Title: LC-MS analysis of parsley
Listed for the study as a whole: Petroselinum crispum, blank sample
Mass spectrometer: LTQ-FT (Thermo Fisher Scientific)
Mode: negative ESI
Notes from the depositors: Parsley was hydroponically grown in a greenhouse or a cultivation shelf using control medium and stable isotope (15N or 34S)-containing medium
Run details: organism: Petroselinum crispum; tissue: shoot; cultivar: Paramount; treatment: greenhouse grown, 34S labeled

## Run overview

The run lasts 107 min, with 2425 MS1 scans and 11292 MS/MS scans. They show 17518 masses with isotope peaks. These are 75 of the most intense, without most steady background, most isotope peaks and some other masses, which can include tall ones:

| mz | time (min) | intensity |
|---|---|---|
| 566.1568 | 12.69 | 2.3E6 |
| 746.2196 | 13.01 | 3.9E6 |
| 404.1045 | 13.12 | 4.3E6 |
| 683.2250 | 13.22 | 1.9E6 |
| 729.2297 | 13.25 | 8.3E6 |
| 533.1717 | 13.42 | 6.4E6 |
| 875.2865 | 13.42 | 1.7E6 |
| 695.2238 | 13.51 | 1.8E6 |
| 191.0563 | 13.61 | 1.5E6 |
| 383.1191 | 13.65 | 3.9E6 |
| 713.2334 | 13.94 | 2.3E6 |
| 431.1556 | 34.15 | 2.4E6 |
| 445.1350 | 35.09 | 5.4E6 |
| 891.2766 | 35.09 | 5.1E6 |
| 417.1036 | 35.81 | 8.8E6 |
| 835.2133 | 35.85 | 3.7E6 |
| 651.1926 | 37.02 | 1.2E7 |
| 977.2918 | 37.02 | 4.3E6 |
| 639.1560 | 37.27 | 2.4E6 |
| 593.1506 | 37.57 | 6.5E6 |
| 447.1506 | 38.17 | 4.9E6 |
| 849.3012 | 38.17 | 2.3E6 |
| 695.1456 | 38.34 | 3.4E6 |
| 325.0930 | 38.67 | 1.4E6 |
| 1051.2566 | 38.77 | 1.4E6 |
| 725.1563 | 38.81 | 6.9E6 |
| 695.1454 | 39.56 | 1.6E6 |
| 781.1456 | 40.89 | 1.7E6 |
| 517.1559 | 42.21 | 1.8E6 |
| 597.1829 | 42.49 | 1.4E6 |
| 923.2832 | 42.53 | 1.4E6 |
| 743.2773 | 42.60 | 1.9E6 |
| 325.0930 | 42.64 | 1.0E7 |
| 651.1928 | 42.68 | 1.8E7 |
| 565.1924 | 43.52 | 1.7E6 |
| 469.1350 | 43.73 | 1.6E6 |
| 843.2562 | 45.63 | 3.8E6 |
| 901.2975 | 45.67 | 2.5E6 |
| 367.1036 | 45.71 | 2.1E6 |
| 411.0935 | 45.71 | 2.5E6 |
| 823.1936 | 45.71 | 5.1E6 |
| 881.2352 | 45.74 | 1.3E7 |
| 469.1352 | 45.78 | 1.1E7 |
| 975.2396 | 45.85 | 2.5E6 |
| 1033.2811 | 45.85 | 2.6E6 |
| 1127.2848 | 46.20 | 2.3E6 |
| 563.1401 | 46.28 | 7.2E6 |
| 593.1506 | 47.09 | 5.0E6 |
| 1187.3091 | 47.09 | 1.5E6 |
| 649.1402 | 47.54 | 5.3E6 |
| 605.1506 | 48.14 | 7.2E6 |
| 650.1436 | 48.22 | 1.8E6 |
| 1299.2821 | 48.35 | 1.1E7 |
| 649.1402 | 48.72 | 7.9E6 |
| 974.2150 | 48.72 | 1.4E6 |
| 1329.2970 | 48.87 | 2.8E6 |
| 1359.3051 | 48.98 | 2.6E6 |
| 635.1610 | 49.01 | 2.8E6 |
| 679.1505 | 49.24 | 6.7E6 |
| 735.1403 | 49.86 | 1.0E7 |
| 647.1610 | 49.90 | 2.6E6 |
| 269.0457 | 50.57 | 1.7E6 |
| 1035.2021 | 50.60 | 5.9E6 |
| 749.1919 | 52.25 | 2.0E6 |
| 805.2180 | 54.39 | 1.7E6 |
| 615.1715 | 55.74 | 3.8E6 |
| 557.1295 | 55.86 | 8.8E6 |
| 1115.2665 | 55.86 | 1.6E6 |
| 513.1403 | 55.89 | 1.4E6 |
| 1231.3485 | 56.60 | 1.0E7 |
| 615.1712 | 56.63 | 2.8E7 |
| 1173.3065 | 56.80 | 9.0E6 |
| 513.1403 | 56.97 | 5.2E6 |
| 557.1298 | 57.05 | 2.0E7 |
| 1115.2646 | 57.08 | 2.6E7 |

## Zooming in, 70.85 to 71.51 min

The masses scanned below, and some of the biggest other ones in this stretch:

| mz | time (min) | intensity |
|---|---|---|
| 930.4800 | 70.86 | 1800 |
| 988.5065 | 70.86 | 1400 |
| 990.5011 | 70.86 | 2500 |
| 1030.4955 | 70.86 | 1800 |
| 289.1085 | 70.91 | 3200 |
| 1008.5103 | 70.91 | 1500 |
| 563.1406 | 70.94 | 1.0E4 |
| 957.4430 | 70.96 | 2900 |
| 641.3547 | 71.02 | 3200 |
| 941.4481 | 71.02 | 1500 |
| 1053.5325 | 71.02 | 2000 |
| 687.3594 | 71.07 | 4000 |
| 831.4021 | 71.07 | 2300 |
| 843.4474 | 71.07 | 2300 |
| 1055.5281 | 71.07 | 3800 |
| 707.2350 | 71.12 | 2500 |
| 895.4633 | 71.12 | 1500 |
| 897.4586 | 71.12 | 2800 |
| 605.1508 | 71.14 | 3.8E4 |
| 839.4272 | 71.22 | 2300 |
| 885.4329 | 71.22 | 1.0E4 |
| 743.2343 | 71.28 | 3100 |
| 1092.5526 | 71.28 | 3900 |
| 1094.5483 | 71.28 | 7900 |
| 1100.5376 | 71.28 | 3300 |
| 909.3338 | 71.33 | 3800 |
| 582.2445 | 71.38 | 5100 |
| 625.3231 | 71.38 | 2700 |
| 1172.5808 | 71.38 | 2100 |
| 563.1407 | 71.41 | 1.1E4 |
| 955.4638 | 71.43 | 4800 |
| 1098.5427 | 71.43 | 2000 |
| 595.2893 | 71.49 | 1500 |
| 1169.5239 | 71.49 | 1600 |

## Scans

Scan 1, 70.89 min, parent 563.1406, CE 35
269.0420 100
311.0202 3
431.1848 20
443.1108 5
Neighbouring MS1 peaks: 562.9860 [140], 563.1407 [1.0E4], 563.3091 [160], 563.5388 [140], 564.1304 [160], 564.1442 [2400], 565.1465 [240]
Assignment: The ion is C26H27O14-. A better scan would help confirm this.

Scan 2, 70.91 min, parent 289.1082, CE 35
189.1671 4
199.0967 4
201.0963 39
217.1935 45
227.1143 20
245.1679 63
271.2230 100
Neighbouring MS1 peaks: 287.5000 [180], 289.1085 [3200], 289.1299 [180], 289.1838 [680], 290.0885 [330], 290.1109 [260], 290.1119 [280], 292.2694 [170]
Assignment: The ion is C16H17O5-. A better scan would help confirm this. Some main peaks are unassigned, so the spectrum may be mixed.

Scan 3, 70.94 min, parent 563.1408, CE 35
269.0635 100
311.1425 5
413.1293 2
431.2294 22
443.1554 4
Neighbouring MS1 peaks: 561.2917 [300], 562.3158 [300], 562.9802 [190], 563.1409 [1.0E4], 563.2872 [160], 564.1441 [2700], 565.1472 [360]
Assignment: The ion is C26H27O14-. A better scan would help confirm this.

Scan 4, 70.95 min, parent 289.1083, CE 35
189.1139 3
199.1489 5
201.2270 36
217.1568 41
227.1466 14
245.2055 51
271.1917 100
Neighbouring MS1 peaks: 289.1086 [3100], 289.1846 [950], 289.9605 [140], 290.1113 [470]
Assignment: The ion is C16H17O5-. A better scan would help confirm this. Some main peaks are unassigned, so the spectrum may be mixed.

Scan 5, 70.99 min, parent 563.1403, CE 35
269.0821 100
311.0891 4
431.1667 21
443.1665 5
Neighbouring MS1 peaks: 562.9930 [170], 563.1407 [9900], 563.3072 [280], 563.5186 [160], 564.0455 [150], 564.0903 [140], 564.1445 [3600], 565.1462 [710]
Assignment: C26H27O14-; most likely C26H28O14 as [M-H]-. No structure assigned. A better scan would help confirm this.
Peak formulas, by exact mass:
  m/z 269.0821 C16H13O4-
Structure candidates for C26H28O14 [M-H]-, most likely first:
  Apiin, O=c1cc(-c2ccc(O)cc2)oc2cc(OC3OC(CO)C(O)C(O)C3OC3OCC(O)(CO)C3O)cc(O)c12 (0.16)
  not listed (0.84)

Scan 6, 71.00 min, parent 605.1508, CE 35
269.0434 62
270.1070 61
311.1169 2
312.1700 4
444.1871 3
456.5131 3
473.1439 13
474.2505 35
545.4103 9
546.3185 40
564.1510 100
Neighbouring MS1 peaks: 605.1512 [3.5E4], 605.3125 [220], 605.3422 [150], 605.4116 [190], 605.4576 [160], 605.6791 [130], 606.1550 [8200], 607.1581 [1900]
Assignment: The ion is C28H29O15-. A better scan would help confirm this.

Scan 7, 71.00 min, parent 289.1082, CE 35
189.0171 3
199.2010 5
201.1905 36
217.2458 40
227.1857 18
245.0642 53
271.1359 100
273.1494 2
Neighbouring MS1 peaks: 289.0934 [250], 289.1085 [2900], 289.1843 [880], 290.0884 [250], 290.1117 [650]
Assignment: The ion is C16H17O5-. A better scan would help confirm this. Some main peaks are unassigned, so the spectrum may be mixed.

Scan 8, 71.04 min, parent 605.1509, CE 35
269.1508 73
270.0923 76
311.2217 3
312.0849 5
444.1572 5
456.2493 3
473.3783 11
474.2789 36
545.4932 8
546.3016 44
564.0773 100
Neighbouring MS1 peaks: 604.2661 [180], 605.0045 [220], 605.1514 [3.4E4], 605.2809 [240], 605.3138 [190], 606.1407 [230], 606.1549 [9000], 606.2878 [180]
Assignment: The ion is C28H29O15-. A better scan would help confirm this. Some main peaks are unassigned, so the spectrum may be mixed.

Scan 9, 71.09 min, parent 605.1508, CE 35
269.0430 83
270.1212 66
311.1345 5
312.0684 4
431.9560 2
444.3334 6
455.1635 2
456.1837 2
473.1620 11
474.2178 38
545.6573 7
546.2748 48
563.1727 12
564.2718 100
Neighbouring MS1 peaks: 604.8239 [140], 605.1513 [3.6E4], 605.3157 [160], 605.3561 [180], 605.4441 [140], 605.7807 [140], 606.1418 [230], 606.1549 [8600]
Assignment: The ion is C28H29O15-. A better scan would help confirm this. Some main peaks are unassigned, so the spectrum may be mixed.

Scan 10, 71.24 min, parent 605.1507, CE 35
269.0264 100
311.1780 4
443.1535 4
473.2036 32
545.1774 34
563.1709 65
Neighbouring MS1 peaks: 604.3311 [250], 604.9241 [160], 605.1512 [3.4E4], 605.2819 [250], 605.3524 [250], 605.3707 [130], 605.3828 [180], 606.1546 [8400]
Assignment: Tentative composition C28H29O15-. A better scan would help confirm this. Some main peaks are unassigned, so the spectrum may be mixed.

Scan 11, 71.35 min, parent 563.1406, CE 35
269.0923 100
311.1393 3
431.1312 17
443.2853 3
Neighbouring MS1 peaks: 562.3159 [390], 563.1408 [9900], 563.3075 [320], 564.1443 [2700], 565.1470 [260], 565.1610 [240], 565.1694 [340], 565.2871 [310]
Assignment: The ion is C26H27O14-. A better scan would help confirm this. Some main peaks are unassigned, so the spectrum may be mixed.

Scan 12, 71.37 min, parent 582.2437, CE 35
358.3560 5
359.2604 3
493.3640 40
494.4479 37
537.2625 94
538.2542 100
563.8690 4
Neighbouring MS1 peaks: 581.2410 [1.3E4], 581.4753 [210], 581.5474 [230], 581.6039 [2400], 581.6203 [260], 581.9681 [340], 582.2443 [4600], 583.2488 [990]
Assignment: Tentative composition C33H33N4O6-. What was isolated is the M+1 isotope of that ion.

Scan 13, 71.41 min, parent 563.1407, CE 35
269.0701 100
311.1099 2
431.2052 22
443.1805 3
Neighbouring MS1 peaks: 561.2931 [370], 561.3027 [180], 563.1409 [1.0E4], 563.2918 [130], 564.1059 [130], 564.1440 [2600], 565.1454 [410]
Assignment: The ion is C26H27O14-. A better scan would help confirm this. Some main peaks are unassigned, so the spectrum may be mixed.

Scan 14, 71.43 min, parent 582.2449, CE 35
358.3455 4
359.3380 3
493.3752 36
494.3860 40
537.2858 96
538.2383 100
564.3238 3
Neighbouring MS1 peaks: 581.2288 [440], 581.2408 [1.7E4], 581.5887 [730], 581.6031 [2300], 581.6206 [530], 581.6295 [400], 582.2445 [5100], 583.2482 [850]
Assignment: Tentative composition C33H33N4O6-. What was isolated is the M+1 isotope of that ion. The spectrum may be mixed.

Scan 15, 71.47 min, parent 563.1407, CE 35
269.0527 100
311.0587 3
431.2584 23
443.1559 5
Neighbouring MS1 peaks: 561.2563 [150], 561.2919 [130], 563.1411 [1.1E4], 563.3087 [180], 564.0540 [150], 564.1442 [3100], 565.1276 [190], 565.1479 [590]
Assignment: Tentative composition C26H27O14-. A better scan would help confirm this.

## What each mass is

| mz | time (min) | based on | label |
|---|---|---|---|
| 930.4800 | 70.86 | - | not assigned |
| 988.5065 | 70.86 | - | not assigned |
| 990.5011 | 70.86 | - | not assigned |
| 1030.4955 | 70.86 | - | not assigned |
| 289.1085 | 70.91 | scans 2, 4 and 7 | probably C16H17O5- (the spectrum may be mixed) |
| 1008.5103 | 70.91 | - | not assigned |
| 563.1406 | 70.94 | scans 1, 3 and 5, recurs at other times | probably C26H28O14 [M-H]- (perhaps background, or a peak's tail) |
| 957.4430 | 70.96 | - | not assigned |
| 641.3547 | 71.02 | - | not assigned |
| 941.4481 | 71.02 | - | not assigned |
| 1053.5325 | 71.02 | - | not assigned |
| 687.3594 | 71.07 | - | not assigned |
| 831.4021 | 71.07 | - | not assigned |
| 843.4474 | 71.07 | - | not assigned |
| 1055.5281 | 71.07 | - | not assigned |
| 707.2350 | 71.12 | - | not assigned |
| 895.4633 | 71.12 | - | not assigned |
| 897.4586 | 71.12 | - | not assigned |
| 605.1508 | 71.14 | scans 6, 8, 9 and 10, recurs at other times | probably C28H29O15- (perhaps background, or a peak's tail) |
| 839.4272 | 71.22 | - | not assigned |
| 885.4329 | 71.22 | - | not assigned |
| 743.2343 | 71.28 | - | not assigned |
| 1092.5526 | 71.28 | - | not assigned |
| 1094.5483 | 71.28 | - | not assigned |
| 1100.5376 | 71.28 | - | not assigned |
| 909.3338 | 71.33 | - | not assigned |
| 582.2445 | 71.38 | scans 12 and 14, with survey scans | probably an isotope peak of 581.2410 |
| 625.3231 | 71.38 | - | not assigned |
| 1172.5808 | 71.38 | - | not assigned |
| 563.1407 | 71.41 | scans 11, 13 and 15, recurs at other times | probably C26H27O14- (the spectrum may be mixed) (perhaps background, or a peak's tail) |
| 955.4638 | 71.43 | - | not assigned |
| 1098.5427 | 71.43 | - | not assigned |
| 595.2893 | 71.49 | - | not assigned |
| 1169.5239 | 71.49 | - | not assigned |